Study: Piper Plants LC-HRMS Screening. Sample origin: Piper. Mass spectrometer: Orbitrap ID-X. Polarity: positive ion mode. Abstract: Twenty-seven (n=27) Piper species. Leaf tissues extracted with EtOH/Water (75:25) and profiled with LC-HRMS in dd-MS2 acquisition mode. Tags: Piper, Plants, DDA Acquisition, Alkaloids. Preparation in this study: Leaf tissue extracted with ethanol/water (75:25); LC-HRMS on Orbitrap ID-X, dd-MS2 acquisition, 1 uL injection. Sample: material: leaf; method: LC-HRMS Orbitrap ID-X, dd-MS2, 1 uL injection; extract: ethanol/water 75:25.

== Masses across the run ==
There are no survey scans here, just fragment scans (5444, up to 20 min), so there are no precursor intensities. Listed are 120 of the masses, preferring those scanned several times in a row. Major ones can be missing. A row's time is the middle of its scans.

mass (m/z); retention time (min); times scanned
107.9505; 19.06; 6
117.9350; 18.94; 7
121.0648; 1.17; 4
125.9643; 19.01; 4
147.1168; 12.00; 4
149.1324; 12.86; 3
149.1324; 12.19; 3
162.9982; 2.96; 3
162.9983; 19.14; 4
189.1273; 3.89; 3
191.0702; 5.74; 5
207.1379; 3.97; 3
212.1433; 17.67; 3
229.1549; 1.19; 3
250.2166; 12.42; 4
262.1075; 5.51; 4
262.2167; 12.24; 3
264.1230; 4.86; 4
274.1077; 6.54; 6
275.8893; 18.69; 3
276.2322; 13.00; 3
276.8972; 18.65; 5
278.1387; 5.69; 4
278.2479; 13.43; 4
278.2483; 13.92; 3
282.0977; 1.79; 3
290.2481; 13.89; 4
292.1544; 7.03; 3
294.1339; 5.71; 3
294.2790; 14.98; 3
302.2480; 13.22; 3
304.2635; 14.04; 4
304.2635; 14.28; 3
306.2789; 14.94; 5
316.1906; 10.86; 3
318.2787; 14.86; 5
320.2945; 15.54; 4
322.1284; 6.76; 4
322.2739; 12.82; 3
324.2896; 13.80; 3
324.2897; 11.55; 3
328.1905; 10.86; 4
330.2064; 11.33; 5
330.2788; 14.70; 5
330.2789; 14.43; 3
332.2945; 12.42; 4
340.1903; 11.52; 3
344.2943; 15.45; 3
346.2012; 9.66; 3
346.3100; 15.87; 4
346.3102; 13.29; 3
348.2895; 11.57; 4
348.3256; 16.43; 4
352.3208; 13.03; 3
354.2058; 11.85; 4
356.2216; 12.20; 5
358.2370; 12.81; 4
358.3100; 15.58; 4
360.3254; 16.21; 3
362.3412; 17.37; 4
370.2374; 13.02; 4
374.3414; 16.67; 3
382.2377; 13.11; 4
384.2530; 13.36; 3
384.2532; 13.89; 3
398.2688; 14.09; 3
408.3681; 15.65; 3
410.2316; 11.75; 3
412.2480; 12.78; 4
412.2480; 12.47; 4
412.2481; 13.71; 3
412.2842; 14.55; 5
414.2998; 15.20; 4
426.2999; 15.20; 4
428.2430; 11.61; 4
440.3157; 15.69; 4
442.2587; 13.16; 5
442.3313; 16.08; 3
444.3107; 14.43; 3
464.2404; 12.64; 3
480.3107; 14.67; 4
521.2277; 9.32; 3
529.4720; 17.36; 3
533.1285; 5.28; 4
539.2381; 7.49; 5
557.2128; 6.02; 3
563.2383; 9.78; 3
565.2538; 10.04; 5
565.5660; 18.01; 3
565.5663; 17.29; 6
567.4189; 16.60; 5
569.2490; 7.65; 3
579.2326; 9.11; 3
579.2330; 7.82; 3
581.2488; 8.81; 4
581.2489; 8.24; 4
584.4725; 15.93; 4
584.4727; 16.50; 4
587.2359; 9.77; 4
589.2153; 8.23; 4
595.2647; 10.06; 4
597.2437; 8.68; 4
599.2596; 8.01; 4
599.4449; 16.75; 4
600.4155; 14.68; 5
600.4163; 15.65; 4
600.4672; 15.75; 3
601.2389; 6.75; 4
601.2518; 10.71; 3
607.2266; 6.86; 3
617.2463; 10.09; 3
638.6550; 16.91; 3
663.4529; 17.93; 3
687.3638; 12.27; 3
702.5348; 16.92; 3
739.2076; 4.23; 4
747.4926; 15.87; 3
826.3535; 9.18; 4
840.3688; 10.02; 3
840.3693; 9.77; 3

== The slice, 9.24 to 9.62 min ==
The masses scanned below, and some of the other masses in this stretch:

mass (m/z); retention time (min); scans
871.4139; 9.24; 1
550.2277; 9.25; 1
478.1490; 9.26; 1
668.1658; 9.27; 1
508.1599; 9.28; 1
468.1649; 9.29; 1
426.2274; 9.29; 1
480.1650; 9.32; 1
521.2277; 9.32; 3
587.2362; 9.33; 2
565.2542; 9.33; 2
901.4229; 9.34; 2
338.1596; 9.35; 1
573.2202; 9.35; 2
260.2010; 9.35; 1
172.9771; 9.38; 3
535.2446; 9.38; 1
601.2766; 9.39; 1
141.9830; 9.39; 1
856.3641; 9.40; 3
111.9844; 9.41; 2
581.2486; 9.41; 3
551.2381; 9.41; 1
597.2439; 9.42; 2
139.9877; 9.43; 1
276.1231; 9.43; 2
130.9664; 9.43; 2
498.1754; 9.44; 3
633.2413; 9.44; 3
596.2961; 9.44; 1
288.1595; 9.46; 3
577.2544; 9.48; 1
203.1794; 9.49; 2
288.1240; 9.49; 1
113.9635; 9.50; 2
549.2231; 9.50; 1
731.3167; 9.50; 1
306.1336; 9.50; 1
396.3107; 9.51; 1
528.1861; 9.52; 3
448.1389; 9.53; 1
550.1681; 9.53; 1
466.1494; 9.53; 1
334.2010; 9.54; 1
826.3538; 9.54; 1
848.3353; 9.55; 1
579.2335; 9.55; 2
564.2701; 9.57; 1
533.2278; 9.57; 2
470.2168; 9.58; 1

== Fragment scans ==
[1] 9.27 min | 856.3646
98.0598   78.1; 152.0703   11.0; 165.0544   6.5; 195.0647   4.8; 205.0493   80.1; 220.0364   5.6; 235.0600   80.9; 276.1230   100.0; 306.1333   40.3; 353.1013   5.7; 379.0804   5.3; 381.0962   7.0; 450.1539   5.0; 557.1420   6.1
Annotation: By mass alone: 152.0703 C8H10NO2+, 98.0598 C5H8NO+. No formula scored well. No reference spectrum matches.

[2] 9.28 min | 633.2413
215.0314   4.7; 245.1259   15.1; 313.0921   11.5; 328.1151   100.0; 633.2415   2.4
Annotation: Tentatively COc1c(C=CC(=O)N2CCCC2)cc2c(c1OC)OCO2 or a related isomer (C16H19NO5, [2M+Na]+). This ion alone may not settle the call.
Peak assignments: m/z 215.0314 C10H8NaO4+ | m/z 245.1259 C12H18N2NaO2+ | m/z 313.0921 C14H17O8+ | m/z 328.1151 C16H19NNaO5+ | m/z 633.2415 precursor

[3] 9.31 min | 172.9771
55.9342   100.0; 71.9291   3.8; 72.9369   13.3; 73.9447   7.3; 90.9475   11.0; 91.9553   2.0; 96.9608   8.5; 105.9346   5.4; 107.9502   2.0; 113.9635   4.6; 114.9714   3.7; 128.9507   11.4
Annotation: Reads as inorganic or metal-containing ion.

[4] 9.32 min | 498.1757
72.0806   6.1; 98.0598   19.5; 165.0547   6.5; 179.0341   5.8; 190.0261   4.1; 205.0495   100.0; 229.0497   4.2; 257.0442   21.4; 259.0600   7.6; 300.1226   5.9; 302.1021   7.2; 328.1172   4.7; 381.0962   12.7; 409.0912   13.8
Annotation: Ion formula probably C26H28NO9+.
Peak assignments: m/z 72.0806 C4H10N+ | m/z 98.0598 C5H8NO+ | m/z 165.0547 C9H9O3+ | m/z 179.0341 C9H7O4+ | m/z 205.0495 C11H9O4+ | m/z 229.0497 C13H9O4+ | m/z 257.0442 C14H9O5+ | m/z 259.0600 C14H11O5+ | m/z 300.1226 C17H18NO4+ | m/z 302.1021 C16H16NO5+ | m/z 328.1172 C18H18NO5+ | m/z 381.0962 C21H17O7+ | m/z 409.0912 C22H17O8+ (loss of C4H11NO)

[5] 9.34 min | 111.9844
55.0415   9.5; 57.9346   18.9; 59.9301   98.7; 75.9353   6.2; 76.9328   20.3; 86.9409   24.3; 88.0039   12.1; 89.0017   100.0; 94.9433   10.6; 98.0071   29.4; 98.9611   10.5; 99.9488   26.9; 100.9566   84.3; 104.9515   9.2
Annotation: Reads as inorganic or metal-containing ion.

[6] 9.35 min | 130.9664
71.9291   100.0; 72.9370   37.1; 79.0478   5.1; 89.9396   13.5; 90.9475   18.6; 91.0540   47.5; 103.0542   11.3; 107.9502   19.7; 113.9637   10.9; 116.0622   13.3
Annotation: Reads as inorganic or metal-containing ion.

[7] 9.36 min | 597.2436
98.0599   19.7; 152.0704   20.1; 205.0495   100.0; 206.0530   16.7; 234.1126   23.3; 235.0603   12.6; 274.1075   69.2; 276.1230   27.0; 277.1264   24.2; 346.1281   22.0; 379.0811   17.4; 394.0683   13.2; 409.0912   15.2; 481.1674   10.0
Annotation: By mass alone: 152.0704 C8H10NO2+, 98.0599 C5H8NO+. No formula scored well. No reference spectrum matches.

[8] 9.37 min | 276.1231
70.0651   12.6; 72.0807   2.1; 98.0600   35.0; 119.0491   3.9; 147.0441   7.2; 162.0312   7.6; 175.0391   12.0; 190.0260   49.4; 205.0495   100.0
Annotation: Composition C15H18NO4+; not identified further. Possibly formed in the source.
Peak assignments: m/z 70.0651 C4H8N+ | m/z 98.0600 C5H8NO+ | m/z 147.0441 C9H7O2+ | m/z 175.0391 C10H7O3+ | m/z 190.0260 C10H6O4+• | m/z 205.0495 C11H9O4+ (loss of C4H9N)

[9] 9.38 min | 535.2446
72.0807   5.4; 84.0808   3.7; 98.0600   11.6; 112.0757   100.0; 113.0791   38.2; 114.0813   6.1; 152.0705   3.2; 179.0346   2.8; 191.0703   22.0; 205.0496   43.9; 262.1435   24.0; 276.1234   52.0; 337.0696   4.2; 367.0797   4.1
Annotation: By mass alone: 112.0757 C6H10NO+, 98.0600 C5H8NO+, 72.0807 C4H10N+. No formula scored well. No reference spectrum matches.

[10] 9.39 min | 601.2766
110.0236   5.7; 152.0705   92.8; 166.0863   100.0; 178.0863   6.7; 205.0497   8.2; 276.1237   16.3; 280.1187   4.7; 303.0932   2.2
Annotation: By mass alone: 166.0863 C9H12NO2+, 152.0705 C8H10NO2+, 110.0236 C5H4NO2+. No formula scored well. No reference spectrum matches.

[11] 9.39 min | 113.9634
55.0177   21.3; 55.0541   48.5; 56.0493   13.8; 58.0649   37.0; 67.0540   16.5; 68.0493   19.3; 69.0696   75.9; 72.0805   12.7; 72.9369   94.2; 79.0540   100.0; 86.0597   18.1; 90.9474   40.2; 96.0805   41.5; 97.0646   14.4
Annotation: No formula scored well. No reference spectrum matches.

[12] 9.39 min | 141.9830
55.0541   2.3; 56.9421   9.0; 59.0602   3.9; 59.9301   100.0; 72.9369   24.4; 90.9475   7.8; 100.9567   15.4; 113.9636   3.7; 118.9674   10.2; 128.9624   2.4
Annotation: Reads as inorganic or metal-containing ion.

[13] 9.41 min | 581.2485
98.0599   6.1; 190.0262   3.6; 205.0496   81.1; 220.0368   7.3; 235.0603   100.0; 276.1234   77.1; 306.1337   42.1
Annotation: Tentatively COc1cc2c(cc1C1C(C(=O)N3CCCC3)C(c3cc4c(c(OC)c3OC)OCO4)C1C(=O)N1CCCC1)OCO2 or a related isomer (C31H36N2O9, [M+H]+).
Structure candidates for C31H36N2O9 [M+H]+, most likely first: COc1cc2c(cc1C1C(C(=O)N3CCCC3)C(c3cc4c(c(OC)c3OC)OCO4)C1C(=O)N1CCCC1)OCO2, p=0.46 | something else, p=0.54
Peak assignments: m/z 98.0599 C5H8NO+ | m/z 205.0496 C11H9O4+ | m/z 235.0603 C12H11O5+ | m/z 276.1234 C15H18NO4+ | m/z 306.1337 C16H20NO5+

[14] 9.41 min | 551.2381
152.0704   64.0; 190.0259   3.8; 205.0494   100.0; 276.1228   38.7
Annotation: Ion formula probably C30H35N2O8+. This ion alone may not settle the call.
Peak assignments: m/z 152.0704 C8H10NO2+ | m/z 205.0494 C11H9O4+ | m/z 276.1228 C15H18NO4+

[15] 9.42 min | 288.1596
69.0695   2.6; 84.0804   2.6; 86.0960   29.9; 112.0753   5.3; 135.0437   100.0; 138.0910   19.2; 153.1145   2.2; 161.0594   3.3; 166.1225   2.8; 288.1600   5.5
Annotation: C17H21NO3, seen as [M+H]+. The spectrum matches Piperanine, O=C(C=CCCc1ccc2c(c1)OCO2)N1CCCCC1 (MSI level 2).
Peak assignments: m/z 69.0695 C5H9+ | m/z 84.0804 C5H10N+ tetrahydropyridinium (piperidine type) | m/z 86.0960 C5H12N+ (*N1CCCCC1) | m/z 112.0753 C6H10NO+ (*C(=O)N1CCCCC1) | m/z 135.0437 C8H7O2+ methylenedioxybenzyl or methoxybenzoyl | m/z 138.0910 C8H12NO+ (*C=CC(=O)N1CCCCC1) | m/z 161.0594 C10H9O2+ | m/z 288.1600 precursor

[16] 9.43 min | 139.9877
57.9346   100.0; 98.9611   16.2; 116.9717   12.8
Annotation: Reads as inorganic or metal-containing ion.

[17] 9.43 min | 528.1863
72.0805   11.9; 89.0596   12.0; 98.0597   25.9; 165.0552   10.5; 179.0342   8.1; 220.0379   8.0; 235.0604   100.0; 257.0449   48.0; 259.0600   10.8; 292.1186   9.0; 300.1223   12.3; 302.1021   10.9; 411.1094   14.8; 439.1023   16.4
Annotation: Ion C27H30NO10+, likely [M+H]+ of C27H29NO10; structure open.
Peak assignments: m/z 72.0805 C4H10N+ | m/z 89.0596 C4H9O2+ | m/z 98.0597 C5H8NO+ | m/z 165.0552 C9H9O3+ | m/z 179.0342 C9H7O4+ | m/z 235.0604 C12H11O5+ | m/z 257.0449 C14H9O5+ | m/z 259.0600 C14H11O5+ | m/z 300.1223 C17H18NO4+ | m/z 302.1021 C16H16NO5+ | m/z 411.1094 C25H17NO5+• | m/z 439.1023 C23H19O9+ (loss of C4H11NO)

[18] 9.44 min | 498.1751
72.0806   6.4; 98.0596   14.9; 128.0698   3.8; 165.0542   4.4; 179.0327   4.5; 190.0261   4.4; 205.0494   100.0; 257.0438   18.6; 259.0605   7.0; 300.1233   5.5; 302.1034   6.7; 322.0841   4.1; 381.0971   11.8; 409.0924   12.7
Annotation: Ion formula probably C26H28NO9+.
Peak assignments: m/z 72.0806 C4H10N+ | m/z 98.0596 C5H8NO+ | m/z 165.0542 C9H9O3+ | m/z 179.0327 C9H7O4+ | m/z 205.0494 C11H9O4+ | m/z 257.0438 C14H9O5+ | m/z 259.0605 C14H11O5+ | m/z 300.1233 C17H18NO4+ | m/z 381.0971 C21H17O7+ | m/z 409.0924 C22H17O8+ (loss of C4H11NO)

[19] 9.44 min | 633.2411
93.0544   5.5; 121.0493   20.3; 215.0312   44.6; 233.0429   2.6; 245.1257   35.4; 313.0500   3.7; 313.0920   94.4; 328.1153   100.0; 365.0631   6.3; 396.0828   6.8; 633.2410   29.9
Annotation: Tentatively COc1c(C=CC(=O)N2CCCC2)cc2c(c1OC)OCO2 or a related isomer (C16H19NO5, [2M+Na]+). This ion alone may not settle the call.
Peak assignments: m/z 93.0544 C3H9O3+ | m/z 121.0493 C4H9O4+ | m/z 215.0312 C10H8NaO4+ | m/z 245.1257 C12H18N2NaO2+ | m/z 313.0920 C14H17O8+ | m/z 328.1153 C16H19NNaO5+ | m/z 365.0631 C18H14NaO7+ | m/z 396.0828 C22H15NNaO5+ | m/z 633.2410 precursor

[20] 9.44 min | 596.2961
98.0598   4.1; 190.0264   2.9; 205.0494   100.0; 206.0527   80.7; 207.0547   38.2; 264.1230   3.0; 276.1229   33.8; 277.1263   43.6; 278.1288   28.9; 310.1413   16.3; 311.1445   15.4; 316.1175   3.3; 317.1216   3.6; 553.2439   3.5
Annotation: Ranked ion formulas (unconfirmed): C32H42N3O8+, score 0.21. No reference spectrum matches.

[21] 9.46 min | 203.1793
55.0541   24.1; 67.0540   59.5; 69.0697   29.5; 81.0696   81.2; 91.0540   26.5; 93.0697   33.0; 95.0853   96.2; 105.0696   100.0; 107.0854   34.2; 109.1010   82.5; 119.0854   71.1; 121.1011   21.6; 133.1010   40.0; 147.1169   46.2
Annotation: Composition C15H23+; not identified further.
Peak assignments: m/z 55.0541 C4H7+ | m/z 67.0540 C5H7+ | m/z 69.0697 C5H9+ | m/z 81.0696 C6H9+ | m/z 91.0540 C7H7+ | m/z 93.0697 C7H9+ | m/z 95.0853 C7H11+ | m/z 105.0696 C8H9+ (loss of C7H14) | m/z 107.0854 C8H11+ (loss of C7H12) | m/z 109.1010 C8H13+ (loss of C7H10) | m/z 119.0854 C9H11+ (loss of C6H12) | m/z 121.1011 C9H13+ (loss of C6H10) | m/z 133.1010 C10H13+ (loss of C5H10) | m/z 147.1169 C11H15+ (loss of C4H8)

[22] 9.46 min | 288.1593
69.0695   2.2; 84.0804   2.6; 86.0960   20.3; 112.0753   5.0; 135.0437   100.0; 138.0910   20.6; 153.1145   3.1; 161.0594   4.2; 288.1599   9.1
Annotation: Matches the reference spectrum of Piperanine. Formula C17H21NO3, ion [M+H]+, structure C(=O)(C=CCCc1ccc2c(c1)OCO2)N1CCCCC1.
Peak assignments: m/z 69.0695 C5H9+ | m/z 84.0804 C5H10N+ tetrahydropyridinium (piperidine type) | m/z 86.0960 C5H12N+ (*N1CCCCC1) | m/z 112.0753 C6H10NO+ (*C(=O)N1CCCCC1) | m/z 135.0437 C8H7O2+ methylenedioxybenzyl or methoxybenzoyl | m/z 138.0910 C8H12NO+ (*C=CC(=O)N1CCCCC1) | m/z 161.0594 C10H9O2+ | m/z 288.1599 precursor

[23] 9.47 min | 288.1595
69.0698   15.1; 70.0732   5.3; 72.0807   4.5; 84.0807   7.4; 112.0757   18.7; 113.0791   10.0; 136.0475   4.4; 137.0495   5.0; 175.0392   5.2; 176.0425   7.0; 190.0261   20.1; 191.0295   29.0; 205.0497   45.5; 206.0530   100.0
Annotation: Ion formula probably C17H22NO3+. Much of the strong signal is not assigned to this ion.

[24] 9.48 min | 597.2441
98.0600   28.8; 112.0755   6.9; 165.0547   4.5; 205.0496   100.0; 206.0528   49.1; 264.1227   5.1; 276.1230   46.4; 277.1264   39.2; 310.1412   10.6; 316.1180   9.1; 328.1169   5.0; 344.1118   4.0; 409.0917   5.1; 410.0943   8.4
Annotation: By mass alone: 112.0755 C6H10NO+, 98.0600 C5H8NO+. No formula scored well. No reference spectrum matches.

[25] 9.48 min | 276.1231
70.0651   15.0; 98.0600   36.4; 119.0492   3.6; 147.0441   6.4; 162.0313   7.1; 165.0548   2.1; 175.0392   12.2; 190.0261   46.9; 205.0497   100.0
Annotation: Composition C15H18NO4+; not identified further.
Peak assignments: m/z 70.0651 C4H8N+ | m/z 98.0600 C5H8NO+ | m/z 147.0441 C9H7O2+ | m/z 175.0392 C10H7O3+ | m/z 190.0261 C10H6O4+• | m/z 205.0497 C11H9O4+ (loss of C4H9N)

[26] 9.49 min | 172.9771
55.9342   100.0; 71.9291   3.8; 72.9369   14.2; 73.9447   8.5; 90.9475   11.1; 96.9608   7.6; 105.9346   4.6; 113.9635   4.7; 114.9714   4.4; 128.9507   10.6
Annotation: Reads as inorganic or metal-containing ion.

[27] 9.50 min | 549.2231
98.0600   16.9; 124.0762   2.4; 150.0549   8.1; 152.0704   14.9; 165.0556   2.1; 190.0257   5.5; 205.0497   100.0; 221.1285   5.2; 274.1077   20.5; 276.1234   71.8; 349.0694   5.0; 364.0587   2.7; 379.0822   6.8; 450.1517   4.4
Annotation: By mass alone: 152.0704 C8H10NO2+, 98.0600 C5H8NO+. No formula scored well. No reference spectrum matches.

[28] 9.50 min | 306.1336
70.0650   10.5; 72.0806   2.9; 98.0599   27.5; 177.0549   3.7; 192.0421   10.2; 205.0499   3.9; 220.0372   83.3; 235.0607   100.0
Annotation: Composition C16H20NO5+; not identified further.
Peak assignments: m/z 70.0650 C4H8N+ | m/z 98.0599 C5H8NO+ | m/z 192.0421 C10H8O4+• | m/z 220.0372 C11H8O5+•

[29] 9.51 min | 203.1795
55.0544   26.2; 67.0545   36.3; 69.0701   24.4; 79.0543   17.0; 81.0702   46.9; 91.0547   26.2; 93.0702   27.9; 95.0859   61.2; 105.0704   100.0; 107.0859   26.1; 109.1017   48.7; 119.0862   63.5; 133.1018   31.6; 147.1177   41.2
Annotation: Composition C15H23+; not identified further.
Peak assignments: m/z 55.0544 C4H7+ | m/z 67.0545 C5H7+ | m/z 69.0701 C5H9+ | m/z 79.0543 C6H7+ | m/z 81.0702 C6H9+ | m/z 91.0547 C7H7+ | m/z 93.0702 C7H9+ | m/z 95.0859 C7H11+ | m/z 105.0704 C8H9+ (loss of C7H14) | m/z 107.0859 C8H11+ (loss of C7H12) | m/z 109.1017 C8H13+ (loss of C7H10) | m/z 119.0862 C9H11+ (loss of C6H12) | m/z 133.1018 C10H13+ (loss of C5H10)

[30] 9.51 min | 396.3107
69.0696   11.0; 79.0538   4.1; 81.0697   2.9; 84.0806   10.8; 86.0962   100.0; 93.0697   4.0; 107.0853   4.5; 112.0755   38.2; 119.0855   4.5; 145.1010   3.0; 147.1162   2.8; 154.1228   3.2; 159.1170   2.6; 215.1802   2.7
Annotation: Ion formula probably C23H42NO4+.
Peak assignments: m/z 69.0696 C5H9+ | m/z 79.0538 C6H7+ | m/z 84.0806 C5H10N+ | m/z 86.0962 C5H12N+ | m/z 93.0697 C7H9+ | m/z 107.0853 C8H11+ | m/z 112.0755 C6H10NO+ | m/z 119.0855 C9H11+

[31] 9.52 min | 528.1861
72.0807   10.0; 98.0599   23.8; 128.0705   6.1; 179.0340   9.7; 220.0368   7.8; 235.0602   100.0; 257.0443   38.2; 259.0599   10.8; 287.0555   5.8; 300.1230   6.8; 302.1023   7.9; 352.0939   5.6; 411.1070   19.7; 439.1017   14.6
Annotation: Composition C27H30NO10+; not identified further.
Peak assignments: m/z 72.0807 C4H10N+ | m/z 98.0599 C5H8NO+ | m/z 128.0705 C6H10NO2+ | m/z 179.0340 C9H7O4+ | m/z 235.0602 C12H11O5+ | m/z 257.0443 C14H9O5+ | m/z 259.0599 C14H11O5+ | m/z 287.0555 C15H11O6+ | m/z 300.1230 C17H18NO4+ | m/z 302.1023 C16H16NO5+ | m/z 411.1070 C22H19O8+ | m/z 439.1017 C23H19O9+ (loss of C4H11NO)

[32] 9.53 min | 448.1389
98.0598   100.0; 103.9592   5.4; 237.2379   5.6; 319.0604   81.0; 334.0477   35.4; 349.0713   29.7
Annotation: Ranked ion formulas (unconfirmed): C25H22NO7+, score 0.68. Under C25H22NO7+: assigned ions: 349.0713 C20H13O6+, 319.0604 C19H11O5+, 98.0598 C5H8NO+. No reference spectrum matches.

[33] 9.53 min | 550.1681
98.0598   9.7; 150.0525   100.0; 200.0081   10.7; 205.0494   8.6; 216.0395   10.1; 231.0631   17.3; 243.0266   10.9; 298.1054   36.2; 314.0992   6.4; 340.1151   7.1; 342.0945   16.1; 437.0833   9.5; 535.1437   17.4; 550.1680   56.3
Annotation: Comes out with scan 17, and together they fit one molecule, C27H29NO10, as [M+H]+ there and [M+Na]+ here. The ion is then C27H29NNaO10+.
Structure candidates for C27H29NO10 [M+Na]+, most likely first: Esorubicin, COc1cccc2c1C(=O)c1c(O)c3c(c(O)c1C2=O)CC(O)(C(=O)CO)CC3OC1CC(N)CC(C)O1, p=0.19 | something else, p=0.81
Peak assignments: m/z 98.0598 C5H8NO+ | m/z 150.0525 C6H9NNaO2+ | m/z 200.0081 C9H5NaO4+• | m/z 205.0494 C11H9O4+ | m/z 216.0395 C10H9NaO4+• | m/z 231.0631 C11H12NaO4+ | m/z 243.0266 C11H8NaO5+ | m/z 298.1054 C15H17NNaO4+ | m/z 314.0992 C15H17NNaO5+ | m/z 340.1151 C17H19NNaO5+ | m/z 342.0945 C16H17NNaO6+ | m/z 437.0833 C21H18NaO9+ | m/z 535.1437 C26H26NNaO10+• | m/z 550.1680 precursor

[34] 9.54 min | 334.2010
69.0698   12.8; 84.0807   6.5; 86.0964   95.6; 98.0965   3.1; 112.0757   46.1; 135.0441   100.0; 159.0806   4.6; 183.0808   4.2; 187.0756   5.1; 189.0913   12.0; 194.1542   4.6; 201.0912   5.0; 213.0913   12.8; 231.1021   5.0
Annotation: Ion C19H28NO4+, likely [M+H]+ of C19H27NO4; structure open.
Structure candidates for C19H27NO4 [M+H]+, most likely first: O=C(CC(O)CCCCc1ccc2c(c1)OCO2)N1CCCCC1 (in silico), p=0.06 | O=C(CCCC(CO)Cc1ccc2c(c1)OCO2)N1CCCCC1 (in silico), p=0.06 | O=C(CCCCC(O)Cc1ccc2c(c1)OCO2)N1CCCCC1 (in silico), p=0.05 | something else, p=0.83
Peak assignments: m/z 69.0698 C5H9+ | m/z 84.0807 C5H10N+ | m/z 86.0964 C5H12N+ | m/z 112.0757 C6H10NO+ | m/z 135.0441 C8H7O2+ | m/z 159.0806 C11H11O+ | m/z 183.0808 C13H11O+ | m/z 187.0756 C12H11O2+ | m/z 189.0913 C12H13O2+ | m/z 194.1542 C12H20NO+ | m/z 201.0912 C13H13O2+

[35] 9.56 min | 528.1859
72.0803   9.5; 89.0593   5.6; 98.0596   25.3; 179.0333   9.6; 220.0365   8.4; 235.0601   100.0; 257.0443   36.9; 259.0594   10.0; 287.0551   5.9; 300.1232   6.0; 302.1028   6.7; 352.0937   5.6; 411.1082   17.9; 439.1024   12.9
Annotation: Ion C27H30NO10+, likely [M+H]+ of C27H29NO10; structure open.
Peak assignments: m/z 72.0803 C4H10N+ | m/z 89.0593 C4H9O2+ | m/z 98.0596 C5H8NO+ | m/z 179.0333 C9H7O4+ | m/z 235.0601 C12H11O5+ | m/z 257.0443 C14H9O5+ | m/z 259.0594 C14H11O5+ | m/z 287.0551 C15H11O6+ | m/z 300.1232 C17H18NO4+ | m/z 302.1028 C16H16NO5+ | m/z 411.1082 C22H19O8+ | m/z 439.1024 C23H19O9+ (loss of C4H11NO)

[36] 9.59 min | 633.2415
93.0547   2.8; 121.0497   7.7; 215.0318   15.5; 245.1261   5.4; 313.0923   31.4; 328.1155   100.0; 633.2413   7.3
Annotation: Ion C32H38N2NaO10+, likely [2M+Na]+ of C16H19NO5; structure open. This ion alone may not settle the call.
Peak assignments: m/z 121.0497 C4H9O4+ | m/z 215.0318 C10H8NaO4+ | m/z 245.1261 C12H18N2NaO2+ | m/z 313.0923 C14H17O8+ | m/z 328.1155 C16H19NNaO5+ | m/z 633.2413 precursor

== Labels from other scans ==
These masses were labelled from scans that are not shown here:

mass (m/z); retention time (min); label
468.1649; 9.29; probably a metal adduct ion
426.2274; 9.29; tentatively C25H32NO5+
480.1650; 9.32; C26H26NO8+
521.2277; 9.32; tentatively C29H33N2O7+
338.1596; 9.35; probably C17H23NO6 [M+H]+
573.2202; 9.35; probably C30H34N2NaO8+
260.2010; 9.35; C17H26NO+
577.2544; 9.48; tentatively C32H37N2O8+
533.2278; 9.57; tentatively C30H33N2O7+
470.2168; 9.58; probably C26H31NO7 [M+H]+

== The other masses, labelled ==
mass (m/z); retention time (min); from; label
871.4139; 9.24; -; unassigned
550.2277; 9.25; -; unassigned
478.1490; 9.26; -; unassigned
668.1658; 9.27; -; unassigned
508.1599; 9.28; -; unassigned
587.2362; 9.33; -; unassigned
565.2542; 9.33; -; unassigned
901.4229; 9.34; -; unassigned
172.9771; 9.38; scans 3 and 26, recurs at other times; probably an inorganic or metal-containing ion (perhaps background, or a peak's tail)
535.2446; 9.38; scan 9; unassigned
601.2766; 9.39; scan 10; unassigned
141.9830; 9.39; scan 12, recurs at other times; probably an inorganic or metal-containing ion (perhaps background, or a peak's tail)
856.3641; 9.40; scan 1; unassigned
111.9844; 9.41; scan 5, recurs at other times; probably an inorganic or metal-containing ion (perhaps background, or a peak's tail)
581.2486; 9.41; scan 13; tentatively COc1cc2c(cc1C1C(C(=O)N3CCCC3)C(c3cc4c(c(OC)c3OC)OCO4)C1C(=O)N1CCCC1)OCO2 or an isomer, C31H36N2O9 [M+H]+
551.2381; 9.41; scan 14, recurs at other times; tentatively C30H35N2O8+ (perhaps background, or a peak's tail)
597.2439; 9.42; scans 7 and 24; unassigned
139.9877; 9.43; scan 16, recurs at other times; probably an inorganic or metal-containing ion (perhaps background, or a peak's tail)
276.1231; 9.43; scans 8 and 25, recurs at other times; C15H18NO4+ (perhaps background, or a peak's tail)
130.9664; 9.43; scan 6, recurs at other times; probably an inorganic or metal-containing ion (perhaps background, or a peak's tail)
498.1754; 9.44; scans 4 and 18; tentatively C26H28NO9+
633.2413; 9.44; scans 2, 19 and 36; tentatively COc1c(C=CC(=O)N2CCCC2)cc2c(c1OC)OCO2 or an isomer, C16H19NO5 [2M+Na]+
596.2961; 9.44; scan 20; unassigned
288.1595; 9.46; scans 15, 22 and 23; putatively Piperanine, C17H21NO3 [M+H]+
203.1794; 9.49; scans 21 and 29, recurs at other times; C15H23+ (perhaps background, or a peak's tail)
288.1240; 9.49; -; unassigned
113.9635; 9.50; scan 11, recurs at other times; unassigned (perhaps background, or a peak's tail)
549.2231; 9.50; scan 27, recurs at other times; unassigned (perhaps background, or a peak's tail)
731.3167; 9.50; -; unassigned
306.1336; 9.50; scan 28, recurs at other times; C16H20NO5+ (perhaps background, or a peak's tail)
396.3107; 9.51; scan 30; tentatively C23H42NO4+
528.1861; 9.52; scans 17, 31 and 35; probably C27H29NO10 [M+H]+
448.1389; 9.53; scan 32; unassigned
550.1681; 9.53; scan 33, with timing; probably [M+Na]+ of the molecule that gives 528.1861 (C27H29NO10)
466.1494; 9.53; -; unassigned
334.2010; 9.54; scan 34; probably C19H27NO4 [M+H]+
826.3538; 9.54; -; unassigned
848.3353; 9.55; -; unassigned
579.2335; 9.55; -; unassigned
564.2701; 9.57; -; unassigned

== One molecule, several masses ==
- At 9.52 min, 2 masses probably come from one molecule, C27H29NO10: 528.1861 [M+H]+ and 550.1681 [M+Na]+.